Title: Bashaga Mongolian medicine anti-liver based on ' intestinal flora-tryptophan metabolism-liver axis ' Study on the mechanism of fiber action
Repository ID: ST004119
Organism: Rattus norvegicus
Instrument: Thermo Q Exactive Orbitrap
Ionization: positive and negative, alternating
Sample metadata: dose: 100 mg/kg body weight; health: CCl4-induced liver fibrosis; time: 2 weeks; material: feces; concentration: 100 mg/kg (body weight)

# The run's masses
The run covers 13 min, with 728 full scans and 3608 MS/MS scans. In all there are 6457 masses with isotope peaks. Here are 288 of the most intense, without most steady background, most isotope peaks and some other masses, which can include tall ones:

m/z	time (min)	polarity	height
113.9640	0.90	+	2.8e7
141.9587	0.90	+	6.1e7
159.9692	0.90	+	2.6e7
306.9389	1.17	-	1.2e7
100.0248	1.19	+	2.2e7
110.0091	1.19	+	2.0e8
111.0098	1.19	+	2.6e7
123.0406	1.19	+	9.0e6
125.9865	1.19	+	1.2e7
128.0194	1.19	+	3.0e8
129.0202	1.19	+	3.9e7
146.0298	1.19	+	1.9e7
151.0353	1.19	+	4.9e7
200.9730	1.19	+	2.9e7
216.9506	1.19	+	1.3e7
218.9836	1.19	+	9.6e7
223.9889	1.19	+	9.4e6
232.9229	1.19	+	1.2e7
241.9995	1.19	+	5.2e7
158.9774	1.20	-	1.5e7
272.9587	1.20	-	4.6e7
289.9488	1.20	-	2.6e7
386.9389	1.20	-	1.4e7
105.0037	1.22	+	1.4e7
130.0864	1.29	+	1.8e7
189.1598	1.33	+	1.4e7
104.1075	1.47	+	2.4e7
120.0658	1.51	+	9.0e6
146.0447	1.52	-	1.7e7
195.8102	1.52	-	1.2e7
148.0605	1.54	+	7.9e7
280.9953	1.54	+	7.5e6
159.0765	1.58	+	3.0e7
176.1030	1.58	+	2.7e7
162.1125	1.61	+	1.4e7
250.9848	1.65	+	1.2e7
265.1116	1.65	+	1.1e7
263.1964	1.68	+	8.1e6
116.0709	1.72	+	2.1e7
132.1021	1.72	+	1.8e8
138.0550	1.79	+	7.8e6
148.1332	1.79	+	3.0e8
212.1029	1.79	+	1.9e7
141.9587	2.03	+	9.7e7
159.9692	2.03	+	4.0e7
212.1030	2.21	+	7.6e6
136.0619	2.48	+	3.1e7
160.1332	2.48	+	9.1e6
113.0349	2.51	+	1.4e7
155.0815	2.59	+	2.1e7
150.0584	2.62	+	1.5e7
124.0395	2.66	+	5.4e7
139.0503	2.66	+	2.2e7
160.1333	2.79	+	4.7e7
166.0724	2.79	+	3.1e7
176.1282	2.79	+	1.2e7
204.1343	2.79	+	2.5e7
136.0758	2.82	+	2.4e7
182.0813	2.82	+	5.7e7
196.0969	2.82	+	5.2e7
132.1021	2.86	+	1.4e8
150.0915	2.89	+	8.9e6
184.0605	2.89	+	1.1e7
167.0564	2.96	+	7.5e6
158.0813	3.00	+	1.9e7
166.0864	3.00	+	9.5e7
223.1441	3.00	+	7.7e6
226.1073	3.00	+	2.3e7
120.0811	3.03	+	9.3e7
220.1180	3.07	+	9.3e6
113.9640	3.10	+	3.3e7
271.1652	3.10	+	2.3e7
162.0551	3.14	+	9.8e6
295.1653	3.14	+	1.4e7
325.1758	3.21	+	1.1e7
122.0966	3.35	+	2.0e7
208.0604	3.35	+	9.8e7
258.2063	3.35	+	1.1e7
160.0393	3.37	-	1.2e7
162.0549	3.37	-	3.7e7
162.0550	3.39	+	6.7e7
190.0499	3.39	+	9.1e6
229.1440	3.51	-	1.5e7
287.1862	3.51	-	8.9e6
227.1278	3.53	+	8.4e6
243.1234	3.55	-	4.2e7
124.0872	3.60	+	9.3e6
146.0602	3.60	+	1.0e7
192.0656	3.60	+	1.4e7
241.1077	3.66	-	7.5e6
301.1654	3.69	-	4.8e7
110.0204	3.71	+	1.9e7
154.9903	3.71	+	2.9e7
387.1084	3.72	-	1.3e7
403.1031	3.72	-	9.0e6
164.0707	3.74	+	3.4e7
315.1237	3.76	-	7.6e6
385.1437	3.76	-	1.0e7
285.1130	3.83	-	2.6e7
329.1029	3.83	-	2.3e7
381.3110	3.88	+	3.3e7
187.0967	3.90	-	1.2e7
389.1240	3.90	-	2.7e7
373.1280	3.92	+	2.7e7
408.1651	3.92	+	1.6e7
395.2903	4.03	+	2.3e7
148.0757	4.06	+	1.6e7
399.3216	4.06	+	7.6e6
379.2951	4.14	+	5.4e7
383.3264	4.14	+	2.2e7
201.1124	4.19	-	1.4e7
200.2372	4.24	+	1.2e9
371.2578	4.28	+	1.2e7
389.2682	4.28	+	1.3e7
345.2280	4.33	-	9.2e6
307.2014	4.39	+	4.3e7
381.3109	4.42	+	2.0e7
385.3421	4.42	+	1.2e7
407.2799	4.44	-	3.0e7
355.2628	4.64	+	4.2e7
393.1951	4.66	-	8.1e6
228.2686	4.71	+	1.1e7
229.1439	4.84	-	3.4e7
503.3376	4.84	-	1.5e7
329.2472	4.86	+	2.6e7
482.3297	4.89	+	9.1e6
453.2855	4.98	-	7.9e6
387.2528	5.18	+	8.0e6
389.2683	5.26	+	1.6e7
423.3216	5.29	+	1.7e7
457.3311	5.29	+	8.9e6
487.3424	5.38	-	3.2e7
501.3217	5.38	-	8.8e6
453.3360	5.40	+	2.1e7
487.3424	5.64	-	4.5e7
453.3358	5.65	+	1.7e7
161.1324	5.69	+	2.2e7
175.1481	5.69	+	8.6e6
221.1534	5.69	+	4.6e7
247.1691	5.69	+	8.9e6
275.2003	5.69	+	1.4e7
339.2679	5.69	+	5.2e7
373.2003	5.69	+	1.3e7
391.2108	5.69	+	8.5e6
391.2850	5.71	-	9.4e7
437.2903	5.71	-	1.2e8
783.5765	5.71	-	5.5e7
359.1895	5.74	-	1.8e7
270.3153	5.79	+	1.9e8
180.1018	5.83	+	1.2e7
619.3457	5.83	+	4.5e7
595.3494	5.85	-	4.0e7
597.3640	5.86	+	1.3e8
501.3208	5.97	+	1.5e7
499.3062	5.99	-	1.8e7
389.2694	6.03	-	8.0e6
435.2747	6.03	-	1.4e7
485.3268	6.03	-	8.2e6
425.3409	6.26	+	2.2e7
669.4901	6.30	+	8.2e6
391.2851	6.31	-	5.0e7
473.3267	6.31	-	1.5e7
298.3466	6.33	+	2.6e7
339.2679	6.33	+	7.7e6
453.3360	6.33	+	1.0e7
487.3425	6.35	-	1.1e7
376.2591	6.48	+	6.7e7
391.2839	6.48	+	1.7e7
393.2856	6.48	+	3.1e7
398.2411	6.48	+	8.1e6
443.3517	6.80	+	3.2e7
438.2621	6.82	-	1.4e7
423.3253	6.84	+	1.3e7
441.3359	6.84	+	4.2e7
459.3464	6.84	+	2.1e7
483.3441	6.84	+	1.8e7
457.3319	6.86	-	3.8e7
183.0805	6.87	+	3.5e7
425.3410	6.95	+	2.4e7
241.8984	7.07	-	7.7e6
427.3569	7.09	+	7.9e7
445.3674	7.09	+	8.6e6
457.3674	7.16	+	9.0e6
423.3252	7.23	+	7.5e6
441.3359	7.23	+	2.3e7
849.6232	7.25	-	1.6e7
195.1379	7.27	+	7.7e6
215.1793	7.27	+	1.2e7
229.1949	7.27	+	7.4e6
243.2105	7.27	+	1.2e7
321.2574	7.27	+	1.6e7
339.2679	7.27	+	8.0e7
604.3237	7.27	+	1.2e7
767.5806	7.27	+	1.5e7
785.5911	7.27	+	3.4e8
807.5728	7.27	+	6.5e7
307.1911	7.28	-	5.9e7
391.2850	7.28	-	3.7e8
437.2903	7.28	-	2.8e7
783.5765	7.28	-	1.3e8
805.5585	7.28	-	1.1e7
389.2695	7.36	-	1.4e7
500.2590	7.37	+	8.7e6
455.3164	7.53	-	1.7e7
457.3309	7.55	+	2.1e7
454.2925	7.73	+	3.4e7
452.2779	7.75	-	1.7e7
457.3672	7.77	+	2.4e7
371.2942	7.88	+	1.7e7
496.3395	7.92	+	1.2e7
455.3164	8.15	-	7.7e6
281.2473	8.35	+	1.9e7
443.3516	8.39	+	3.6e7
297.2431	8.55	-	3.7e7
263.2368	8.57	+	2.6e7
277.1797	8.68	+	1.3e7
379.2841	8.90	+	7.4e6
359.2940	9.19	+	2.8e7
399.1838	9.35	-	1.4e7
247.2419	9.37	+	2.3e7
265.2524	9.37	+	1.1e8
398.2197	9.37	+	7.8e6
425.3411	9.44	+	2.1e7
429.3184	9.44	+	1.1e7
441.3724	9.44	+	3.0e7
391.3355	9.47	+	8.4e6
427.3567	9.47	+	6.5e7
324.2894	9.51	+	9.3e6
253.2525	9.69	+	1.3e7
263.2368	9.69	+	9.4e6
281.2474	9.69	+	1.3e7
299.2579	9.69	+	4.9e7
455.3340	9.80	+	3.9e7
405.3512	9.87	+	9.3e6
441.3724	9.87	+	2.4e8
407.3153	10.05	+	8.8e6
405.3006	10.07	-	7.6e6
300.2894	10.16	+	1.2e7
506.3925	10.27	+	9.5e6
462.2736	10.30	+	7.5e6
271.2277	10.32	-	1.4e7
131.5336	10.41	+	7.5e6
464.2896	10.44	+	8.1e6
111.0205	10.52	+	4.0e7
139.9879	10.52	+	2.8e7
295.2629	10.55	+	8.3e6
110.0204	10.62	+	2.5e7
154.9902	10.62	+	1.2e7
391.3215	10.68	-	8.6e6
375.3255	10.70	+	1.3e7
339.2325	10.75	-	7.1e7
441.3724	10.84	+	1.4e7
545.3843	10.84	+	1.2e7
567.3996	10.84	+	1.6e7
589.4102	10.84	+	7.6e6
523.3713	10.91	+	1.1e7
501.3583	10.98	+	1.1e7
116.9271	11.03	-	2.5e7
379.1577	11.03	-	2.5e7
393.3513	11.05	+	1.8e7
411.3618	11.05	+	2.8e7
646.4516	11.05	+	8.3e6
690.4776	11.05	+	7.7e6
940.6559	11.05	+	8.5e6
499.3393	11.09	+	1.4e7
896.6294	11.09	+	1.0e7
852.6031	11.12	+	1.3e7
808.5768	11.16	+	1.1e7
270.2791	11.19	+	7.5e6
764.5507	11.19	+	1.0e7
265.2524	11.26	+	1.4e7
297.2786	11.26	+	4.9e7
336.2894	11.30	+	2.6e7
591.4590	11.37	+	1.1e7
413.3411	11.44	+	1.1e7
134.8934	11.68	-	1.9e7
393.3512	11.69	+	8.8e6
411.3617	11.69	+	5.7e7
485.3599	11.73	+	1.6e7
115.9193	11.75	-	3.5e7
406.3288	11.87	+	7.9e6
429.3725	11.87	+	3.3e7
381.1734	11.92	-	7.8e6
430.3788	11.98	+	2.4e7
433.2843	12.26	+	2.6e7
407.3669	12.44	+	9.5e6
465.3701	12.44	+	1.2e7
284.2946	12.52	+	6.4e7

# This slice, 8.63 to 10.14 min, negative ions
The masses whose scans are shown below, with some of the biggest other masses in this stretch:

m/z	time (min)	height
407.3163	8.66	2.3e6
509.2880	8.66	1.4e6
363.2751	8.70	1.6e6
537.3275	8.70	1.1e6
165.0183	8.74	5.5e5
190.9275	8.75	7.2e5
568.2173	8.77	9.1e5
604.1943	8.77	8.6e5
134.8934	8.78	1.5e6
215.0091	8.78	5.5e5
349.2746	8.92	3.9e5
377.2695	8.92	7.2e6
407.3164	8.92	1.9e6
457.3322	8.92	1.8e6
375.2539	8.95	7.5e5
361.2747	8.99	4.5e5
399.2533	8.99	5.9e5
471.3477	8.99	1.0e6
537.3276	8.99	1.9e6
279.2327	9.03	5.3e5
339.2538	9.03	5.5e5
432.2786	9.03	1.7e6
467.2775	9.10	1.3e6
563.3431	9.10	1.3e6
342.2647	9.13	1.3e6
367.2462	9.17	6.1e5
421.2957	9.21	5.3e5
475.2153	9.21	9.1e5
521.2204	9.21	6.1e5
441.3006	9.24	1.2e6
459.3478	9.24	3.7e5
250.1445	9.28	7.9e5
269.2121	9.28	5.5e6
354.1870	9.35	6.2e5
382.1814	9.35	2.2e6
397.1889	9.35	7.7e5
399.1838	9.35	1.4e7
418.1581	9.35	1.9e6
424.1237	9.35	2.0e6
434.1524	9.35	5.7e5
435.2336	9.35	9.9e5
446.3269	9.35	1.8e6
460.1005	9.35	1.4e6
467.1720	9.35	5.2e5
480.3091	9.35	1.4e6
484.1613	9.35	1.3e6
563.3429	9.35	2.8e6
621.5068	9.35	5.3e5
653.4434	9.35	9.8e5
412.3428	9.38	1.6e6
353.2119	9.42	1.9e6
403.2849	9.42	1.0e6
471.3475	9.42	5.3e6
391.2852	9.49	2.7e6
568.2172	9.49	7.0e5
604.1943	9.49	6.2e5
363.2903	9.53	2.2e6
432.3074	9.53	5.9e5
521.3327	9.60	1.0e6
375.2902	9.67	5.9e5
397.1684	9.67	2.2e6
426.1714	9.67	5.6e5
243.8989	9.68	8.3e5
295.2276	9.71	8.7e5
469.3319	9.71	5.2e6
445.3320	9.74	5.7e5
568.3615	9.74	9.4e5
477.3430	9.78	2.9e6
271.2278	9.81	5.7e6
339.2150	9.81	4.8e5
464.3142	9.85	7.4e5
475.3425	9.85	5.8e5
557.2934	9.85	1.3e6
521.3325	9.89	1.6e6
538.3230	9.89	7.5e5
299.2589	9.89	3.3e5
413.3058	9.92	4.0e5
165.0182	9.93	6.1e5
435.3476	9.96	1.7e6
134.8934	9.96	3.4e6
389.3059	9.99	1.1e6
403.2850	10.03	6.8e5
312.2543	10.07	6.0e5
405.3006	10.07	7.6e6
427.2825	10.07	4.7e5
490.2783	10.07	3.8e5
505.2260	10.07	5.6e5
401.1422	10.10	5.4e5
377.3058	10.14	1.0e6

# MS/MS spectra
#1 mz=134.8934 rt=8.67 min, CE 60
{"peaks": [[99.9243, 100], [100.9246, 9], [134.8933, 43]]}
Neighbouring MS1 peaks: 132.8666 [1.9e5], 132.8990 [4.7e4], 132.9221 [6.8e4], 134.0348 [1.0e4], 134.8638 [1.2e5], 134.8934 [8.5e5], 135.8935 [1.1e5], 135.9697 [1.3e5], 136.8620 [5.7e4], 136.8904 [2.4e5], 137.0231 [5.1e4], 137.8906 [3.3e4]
Likely inorganic or metal-containing ion. This scan alone may not settle the call. Estimated probability 0.78.

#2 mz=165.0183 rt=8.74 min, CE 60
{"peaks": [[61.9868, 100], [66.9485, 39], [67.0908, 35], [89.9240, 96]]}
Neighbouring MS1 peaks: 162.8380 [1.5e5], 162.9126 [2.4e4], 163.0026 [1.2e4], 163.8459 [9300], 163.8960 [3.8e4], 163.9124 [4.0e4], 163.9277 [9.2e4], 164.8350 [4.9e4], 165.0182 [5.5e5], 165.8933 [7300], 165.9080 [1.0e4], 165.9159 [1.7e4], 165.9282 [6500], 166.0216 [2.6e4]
Likely inorganic or metal-containing ion. Estimated probability 0.65.

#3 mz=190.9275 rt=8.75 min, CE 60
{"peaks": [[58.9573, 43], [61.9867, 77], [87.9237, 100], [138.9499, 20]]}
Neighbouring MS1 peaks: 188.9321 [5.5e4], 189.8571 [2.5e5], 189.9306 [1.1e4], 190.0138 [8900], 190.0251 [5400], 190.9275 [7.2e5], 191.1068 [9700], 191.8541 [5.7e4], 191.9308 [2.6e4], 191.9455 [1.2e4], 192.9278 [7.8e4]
Likely inorganic or metal-containing ion. Estimated probability 0.80.

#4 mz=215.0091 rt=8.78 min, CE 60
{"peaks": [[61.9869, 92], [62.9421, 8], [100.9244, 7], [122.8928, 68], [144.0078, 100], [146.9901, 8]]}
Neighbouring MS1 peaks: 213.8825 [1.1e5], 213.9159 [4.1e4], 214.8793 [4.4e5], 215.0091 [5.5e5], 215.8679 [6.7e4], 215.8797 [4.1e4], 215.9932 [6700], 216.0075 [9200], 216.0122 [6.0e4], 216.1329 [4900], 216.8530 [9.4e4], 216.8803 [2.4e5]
Likely inorganic or metal-containing ion. Estimated probability 0.80.

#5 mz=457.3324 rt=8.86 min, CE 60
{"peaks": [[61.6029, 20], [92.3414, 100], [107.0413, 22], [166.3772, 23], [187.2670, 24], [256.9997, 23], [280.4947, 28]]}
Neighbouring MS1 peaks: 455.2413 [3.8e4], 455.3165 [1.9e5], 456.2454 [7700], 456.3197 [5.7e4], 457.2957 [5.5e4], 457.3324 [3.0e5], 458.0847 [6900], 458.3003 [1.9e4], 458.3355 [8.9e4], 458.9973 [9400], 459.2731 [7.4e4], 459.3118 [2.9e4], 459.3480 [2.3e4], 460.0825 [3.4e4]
Tentative composition C29H45O4-. This scan alone may not settle the call. Some main peaks are unassigned, so the spectrum may be mixed.

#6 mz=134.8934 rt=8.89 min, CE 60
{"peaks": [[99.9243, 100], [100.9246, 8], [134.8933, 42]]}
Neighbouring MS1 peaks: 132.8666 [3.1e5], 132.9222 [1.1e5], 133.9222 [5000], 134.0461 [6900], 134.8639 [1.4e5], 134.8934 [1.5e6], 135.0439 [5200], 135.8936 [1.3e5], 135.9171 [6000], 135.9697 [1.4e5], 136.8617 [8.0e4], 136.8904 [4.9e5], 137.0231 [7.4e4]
Likely inorganic or metal-containing ion. This scan alone may not settle the call. Estimated probability 0.78.

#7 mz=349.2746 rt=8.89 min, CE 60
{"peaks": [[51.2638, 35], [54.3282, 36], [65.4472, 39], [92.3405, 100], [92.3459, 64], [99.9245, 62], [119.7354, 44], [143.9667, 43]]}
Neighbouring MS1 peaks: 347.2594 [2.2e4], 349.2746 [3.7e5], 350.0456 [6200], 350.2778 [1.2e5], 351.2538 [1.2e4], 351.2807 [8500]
Tentative composition C22H37O3-. This scan alone may not settle the call. Some main peaks are unassigned, so the spectrum may be mixed.

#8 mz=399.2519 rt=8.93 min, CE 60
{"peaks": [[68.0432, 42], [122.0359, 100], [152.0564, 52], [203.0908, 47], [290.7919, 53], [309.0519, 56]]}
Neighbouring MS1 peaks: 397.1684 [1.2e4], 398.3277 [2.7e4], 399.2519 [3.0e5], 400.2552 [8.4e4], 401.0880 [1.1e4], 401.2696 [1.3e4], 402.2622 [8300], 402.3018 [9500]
Composition C23H36NaO4-; not identified further. Another ion of the same compound would help confirm this. Some main peaks are unassigned, so the spectrum may be mixed.

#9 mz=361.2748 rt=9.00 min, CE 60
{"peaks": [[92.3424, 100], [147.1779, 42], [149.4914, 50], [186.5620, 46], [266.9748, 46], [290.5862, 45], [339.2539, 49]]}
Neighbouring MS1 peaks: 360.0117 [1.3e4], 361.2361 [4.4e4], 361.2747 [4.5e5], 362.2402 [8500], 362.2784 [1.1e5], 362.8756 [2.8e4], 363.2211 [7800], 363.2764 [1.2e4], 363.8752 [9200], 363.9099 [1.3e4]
Tentative composition C23H37O3-. Another ion of the same compound would help confirm this. Some main peaks are unassigned, so the spectrum may be mixed.

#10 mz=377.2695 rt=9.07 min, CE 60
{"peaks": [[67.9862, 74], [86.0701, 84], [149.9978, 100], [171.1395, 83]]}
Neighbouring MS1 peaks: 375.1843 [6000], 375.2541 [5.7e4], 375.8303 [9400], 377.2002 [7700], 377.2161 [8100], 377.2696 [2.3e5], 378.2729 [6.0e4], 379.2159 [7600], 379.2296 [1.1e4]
Composition C23H37O4-; not identified further. Some main peaks are unassigned, so the spectrum may be mixed.

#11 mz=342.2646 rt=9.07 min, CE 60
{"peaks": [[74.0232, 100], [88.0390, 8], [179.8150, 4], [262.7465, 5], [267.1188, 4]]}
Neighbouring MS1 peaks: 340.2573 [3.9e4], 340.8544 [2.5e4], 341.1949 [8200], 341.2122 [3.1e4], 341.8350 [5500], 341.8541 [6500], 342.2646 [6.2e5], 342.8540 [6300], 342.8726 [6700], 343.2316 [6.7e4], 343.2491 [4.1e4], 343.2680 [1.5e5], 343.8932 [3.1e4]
Tentative composition C19H36NO4-. Some main peaks are unassigned, so the spectrum may be mixed.

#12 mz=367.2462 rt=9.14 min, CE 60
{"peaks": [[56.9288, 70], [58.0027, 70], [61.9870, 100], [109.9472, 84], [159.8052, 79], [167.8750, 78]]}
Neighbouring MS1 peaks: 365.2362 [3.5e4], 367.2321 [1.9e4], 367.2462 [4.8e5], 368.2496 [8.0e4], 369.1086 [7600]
Tentative composition C19H36NaO5-. Another ion of the same compound would help confirm this. Some main peaks are unassigned, so the spectrum may be mixed.

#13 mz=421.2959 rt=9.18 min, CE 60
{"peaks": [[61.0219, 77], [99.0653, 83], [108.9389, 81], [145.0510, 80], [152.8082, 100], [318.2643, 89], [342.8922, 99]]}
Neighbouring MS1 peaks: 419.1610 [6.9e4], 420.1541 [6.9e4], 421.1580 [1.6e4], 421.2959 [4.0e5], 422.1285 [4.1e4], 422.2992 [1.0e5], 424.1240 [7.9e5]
Tentative composition C25H41O5-. Some main peaks are unassigned, so the spectrum may be mixed.

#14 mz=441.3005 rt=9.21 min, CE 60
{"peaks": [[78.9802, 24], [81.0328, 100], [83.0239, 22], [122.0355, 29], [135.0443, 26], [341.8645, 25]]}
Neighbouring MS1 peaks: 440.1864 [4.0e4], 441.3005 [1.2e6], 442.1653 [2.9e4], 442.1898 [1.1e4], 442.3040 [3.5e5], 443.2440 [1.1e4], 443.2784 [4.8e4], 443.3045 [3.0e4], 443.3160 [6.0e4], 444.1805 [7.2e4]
Tentative composition C28H41O4-. Some main peaks are unassigned, so the spectrum may be mixed.

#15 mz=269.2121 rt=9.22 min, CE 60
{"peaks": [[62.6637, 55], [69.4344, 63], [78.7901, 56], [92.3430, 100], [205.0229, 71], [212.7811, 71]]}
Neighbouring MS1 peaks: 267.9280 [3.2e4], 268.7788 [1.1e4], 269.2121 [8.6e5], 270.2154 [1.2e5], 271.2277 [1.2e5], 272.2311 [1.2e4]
Tentative composition C16H29O3-. This scan alone may not settle the call. Some main peaks are unassigned, so the spectrum may be mixed.

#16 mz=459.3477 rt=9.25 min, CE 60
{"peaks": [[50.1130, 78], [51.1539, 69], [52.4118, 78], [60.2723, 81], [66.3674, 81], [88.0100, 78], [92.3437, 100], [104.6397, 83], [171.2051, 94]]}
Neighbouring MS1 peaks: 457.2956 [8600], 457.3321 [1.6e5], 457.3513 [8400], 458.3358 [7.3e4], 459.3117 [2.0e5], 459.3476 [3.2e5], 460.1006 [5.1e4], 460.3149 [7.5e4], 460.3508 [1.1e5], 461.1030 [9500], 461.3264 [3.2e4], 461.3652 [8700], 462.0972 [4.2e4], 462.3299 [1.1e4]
Tentative composition C29H47O4-. Another ion of the same compound would help confirm this. Some main peaks are unassigned, so the spectrum may be mixed.

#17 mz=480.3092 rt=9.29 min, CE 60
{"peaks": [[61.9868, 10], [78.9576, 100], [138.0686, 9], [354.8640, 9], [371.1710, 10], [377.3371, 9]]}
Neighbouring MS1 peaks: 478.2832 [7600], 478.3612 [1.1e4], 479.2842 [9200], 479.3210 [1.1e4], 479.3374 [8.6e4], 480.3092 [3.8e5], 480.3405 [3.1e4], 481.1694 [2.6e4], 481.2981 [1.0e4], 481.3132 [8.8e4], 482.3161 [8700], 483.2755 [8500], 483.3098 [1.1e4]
Tentative composition C23H47NO7P-.

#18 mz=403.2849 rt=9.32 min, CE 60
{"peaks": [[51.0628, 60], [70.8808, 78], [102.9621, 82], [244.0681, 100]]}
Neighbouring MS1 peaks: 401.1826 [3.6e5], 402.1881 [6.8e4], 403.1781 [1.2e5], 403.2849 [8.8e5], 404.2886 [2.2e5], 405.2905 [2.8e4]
Tentative composition C25H39O4-. Another ion of the same compound would help confirm this. Some main peaks are unassigned, so the spectrum may be mixed.

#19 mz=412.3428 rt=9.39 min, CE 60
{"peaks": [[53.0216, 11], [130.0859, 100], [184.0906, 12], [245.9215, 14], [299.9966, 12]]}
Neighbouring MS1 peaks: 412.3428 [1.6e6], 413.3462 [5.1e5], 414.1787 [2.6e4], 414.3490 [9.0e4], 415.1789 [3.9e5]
Tentative composition C24H46NO4-.

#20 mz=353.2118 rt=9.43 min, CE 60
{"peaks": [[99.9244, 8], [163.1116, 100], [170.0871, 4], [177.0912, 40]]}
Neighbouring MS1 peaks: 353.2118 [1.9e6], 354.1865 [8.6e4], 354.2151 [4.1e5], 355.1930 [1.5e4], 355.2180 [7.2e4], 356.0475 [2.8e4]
Ion C23H29O3-, likely [M-H]- of C23H30O3; structure open.

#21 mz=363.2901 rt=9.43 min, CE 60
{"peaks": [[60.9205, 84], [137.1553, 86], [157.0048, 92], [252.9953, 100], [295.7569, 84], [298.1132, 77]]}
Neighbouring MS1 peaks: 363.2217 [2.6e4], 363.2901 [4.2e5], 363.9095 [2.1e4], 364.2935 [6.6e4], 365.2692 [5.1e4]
Tentative composition C23H39O3-. Some main peaks are unassigned, so the spectrum may be mixed.

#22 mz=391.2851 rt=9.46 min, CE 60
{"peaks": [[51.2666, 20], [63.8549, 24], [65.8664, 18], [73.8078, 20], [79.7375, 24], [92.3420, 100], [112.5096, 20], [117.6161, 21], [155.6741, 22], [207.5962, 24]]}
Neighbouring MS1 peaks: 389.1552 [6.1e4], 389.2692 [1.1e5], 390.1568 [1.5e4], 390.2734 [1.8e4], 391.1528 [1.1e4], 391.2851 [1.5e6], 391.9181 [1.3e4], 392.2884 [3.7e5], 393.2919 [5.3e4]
Tentative composition C24H39O4-. This scan alone may not settle the call. Some main peaks are unassigned, so the spectrum may be mixed.

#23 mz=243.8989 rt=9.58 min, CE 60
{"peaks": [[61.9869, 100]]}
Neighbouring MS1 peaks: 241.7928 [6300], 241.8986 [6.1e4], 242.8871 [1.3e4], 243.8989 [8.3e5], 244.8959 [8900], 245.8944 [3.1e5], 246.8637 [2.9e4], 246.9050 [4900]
Likely inorganic or metal-containing ion. Estimated probability 0.65.

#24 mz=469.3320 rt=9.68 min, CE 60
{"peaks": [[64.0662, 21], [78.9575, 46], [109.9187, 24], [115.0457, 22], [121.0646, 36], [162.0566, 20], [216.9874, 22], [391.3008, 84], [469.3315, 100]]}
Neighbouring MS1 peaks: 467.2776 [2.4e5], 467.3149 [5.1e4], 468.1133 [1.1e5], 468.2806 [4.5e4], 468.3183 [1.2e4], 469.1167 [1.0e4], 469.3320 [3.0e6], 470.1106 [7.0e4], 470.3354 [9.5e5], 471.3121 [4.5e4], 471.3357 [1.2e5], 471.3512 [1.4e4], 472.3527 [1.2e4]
Tentative composition C30H45O4-.

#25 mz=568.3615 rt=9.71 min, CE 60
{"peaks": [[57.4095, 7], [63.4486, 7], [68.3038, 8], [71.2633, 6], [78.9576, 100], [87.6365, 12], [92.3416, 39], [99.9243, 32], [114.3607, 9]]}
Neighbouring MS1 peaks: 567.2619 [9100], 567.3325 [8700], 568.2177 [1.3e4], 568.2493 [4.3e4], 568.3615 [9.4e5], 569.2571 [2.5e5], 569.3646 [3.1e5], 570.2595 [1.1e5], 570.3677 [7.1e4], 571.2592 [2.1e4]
Tentative composition C27H55NO9P-. Some main peaks are unassigned, so the spectrum may be mixed.

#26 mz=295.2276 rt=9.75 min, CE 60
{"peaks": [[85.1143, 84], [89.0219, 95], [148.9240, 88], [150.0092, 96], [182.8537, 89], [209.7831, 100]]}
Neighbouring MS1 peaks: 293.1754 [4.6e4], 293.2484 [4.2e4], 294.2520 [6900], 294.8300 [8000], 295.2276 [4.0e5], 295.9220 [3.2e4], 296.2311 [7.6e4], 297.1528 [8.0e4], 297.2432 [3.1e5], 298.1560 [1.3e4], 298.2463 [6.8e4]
Tentative composition C18H31O3-. Some main peaks are unassigned, so the spectrum may be mixed.

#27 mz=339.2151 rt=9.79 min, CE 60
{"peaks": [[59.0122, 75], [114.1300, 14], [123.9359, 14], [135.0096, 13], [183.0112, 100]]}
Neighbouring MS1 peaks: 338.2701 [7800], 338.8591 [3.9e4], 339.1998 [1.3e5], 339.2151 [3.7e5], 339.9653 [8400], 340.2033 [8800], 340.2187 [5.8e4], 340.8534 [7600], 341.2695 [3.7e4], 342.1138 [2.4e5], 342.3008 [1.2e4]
Tentative composition C17H32NaO5-. Another ion of the same compound would help confirm this. Some main peaks are unassigned, so the spectrum may be mixed.

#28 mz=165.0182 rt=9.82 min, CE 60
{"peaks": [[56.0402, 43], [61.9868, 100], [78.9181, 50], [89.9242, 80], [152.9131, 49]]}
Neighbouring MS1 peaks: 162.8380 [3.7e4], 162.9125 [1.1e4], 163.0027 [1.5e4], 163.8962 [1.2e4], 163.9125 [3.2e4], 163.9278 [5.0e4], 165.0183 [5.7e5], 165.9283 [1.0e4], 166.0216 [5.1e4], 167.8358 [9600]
Likely inorganic or metal-containing ion. Estimated probability 0.65.

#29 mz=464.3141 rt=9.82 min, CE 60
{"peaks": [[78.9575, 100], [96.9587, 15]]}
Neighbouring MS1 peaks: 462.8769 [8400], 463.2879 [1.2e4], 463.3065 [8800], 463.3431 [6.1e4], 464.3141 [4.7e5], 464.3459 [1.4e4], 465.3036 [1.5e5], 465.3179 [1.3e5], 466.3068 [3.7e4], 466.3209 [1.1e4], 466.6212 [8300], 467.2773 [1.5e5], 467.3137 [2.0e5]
Tentative composition C23H47NO6P-. This scan alone may not settle the call. Some main peaks are unassigned, so the spectrum may be mixed.

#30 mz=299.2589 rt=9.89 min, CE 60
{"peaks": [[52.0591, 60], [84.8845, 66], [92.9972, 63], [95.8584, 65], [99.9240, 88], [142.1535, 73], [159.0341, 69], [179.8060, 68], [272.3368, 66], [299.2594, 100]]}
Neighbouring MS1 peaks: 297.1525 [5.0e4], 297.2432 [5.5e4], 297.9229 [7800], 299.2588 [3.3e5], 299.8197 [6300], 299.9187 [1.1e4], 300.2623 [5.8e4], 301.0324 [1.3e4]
Tentative composition C18H35O3-. Some main peaks are unassigned, so the spectrum may be mixed.

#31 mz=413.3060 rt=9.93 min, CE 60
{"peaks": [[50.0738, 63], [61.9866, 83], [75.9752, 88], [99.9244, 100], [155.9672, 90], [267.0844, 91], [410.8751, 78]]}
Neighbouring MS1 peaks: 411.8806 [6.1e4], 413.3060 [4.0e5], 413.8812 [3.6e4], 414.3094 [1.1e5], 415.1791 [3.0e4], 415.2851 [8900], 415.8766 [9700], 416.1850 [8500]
Tentative composition C27H41O3-. Some main peaks are unassigned, so the spectrum may be mixed.

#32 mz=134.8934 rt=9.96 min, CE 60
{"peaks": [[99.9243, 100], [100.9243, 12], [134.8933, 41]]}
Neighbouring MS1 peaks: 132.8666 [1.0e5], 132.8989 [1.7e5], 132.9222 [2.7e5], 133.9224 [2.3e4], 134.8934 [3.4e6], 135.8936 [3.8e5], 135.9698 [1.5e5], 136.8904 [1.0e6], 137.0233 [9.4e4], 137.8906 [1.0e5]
Likely inorganic or metal-containing ion. This scan alone may not settle the call. Estimated probability 0.78.

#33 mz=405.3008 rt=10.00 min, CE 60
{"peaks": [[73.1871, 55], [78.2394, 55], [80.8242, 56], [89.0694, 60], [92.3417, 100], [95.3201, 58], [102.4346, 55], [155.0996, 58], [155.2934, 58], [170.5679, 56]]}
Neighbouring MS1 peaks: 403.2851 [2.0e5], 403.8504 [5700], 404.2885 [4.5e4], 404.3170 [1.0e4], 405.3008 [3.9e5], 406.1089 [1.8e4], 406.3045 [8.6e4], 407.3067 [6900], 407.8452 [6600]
Tentative composition C25H41O4-. This scan alone may not settle the call. Some main peaks are unassigned, so the spectrum may be mixed.

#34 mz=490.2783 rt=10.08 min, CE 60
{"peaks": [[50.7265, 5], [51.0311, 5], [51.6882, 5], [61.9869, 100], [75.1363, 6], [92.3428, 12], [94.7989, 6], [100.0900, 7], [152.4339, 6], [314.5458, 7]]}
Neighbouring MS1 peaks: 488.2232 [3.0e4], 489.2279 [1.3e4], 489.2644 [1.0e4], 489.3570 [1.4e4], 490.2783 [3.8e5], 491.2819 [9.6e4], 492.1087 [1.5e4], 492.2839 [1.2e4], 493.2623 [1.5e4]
Tentative composition C25H41NNaO7-. Another ion of the same compound would help confirm this.

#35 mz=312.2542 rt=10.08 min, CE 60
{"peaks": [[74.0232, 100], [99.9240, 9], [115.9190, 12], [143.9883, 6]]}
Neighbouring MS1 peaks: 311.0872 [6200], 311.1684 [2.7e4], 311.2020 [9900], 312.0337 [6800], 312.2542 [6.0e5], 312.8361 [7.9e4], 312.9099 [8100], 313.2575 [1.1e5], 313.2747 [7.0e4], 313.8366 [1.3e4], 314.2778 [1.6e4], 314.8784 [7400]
Tentative composition C18H34NO3-. Some main peaks are unassigned, so the spectrum may be mixed.

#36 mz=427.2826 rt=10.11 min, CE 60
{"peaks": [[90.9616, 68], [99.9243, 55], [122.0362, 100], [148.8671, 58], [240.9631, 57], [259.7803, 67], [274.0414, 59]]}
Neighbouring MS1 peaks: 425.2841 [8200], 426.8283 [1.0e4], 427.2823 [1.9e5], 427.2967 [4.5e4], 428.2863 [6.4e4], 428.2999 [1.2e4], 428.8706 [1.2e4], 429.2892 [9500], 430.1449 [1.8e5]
Tentative composition C25H40NaO4-. Another ion of the same compound would help confirm this. Some main peaks are unassigned, so the spectrum may be mixed.

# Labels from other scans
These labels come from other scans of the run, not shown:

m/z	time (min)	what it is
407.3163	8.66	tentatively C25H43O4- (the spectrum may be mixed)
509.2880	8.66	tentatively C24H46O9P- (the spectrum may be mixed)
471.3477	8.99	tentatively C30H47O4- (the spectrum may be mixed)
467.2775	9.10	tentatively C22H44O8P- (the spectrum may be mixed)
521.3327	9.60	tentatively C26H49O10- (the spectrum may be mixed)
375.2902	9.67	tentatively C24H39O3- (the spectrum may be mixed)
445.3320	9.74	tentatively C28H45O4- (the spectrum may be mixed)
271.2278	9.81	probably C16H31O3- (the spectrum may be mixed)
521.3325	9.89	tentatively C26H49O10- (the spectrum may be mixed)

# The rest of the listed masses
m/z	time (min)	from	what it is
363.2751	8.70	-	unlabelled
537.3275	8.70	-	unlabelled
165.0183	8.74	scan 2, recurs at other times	probably an inorganic or metal-containing ion (perhaps background, or a peak's tail)
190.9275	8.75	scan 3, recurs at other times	probably an inorganic or metal-containing ion (perhaps background, or a peak's tail)
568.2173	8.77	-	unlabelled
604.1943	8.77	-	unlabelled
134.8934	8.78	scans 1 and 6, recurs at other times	probably an inorganic or metal-containing ion (perhaps background, or a peak's tail)
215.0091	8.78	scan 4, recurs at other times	probably an inorganic or metal-containing ion (perhaps background, or a peak's tail)
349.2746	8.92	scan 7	tentatively C22H37O3- (the spectrum may be mixed)
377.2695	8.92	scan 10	probably C23H37O4- (the spectrum may be mixed)
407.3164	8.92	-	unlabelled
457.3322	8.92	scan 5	tentatively C29H45O4- (the spectrum may be mixed)
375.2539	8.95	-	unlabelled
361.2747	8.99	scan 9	tentatively C23H37O3- (the spectrum may be mixed)
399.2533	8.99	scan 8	probably C23H36NaO4- (the spectrum may be mixed)
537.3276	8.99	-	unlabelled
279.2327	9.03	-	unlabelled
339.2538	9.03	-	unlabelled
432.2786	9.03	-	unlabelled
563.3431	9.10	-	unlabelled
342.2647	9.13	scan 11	tentatively C19H36NO4- (the spectrum may be mixed)
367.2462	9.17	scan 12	tentatively C19H36NaO5- (the spectrum may be mixed)
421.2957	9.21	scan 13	tentatively C25H41O5- (the spectrum may be mixed)
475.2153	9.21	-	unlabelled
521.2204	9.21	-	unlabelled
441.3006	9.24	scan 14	tentatively C28H41O4- (the spectrum may be mixed)
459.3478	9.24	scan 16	tentatively C29H47O4- (the spectrum may be mixed)
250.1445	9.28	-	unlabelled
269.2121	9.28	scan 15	tentatively C16H29O3- (the spectrum may be mixed)
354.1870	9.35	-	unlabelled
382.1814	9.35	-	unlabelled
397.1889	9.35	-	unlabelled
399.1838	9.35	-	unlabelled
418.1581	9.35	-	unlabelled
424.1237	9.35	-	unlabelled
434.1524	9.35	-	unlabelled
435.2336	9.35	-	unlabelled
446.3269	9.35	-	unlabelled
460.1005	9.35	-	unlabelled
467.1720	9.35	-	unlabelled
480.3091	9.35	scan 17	tentatively C23H47NO7P-
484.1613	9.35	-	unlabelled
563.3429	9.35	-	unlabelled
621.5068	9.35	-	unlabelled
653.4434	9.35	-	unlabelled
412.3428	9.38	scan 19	tentatively C24H46NO4-
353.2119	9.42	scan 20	probably C23H30O3 [M-H]-
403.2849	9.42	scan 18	tentatively C25H39O4- (the spectrum may be mixed)
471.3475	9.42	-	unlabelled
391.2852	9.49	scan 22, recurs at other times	tentatively C24H39O4- (the spectrum may be mixed) (perhaps background, or a peak's tail)
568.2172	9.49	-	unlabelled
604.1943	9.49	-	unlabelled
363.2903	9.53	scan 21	tentatively C23H39O3- (the spectrum may be mixed)
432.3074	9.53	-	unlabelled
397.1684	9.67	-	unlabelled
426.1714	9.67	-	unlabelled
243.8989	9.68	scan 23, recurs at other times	probably an inorganic or metal-containing ion (perhaps background, or a peak's tail)
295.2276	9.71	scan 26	tentatively C18H31O3- (the spectrum may be mixed)
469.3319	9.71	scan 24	tentatively C30H45O4-
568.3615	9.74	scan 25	tentatively C27H55NO9P- (the spectrum may be mixed)
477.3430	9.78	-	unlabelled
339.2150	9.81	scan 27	tentatively C17H32NaO5- (the spectrum may be mixed)
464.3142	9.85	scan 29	tentatively C23H47NO6P- (the spectrum may be mixed)
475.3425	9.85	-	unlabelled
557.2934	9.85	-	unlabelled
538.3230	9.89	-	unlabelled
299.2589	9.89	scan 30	tentatively C18H35O3- (the spectrum may be mixed)
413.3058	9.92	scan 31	tentatively C27H41O3- (the spectrum may be mixed)
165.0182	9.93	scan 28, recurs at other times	probably an inorganic or metal-containing ion (perhaps background, or a peak's tail)
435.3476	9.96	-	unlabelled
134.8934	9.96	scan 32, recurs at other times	probably an inorganic or metal-containing ion (perhaps background, or a peak's tail)
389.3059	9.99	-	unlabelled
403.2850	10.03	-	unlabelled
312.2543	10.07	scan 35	tentatively C18H34NO3- (the spectrum may be mixed)
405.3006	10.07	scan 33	tentatively C25H41O4- (the spectrum may be mixed)
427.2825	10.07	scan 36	tentatively C25H40NaO4- (the spectrum may be mixed)
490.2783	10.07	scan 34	tentatively C25H41NNaO7-
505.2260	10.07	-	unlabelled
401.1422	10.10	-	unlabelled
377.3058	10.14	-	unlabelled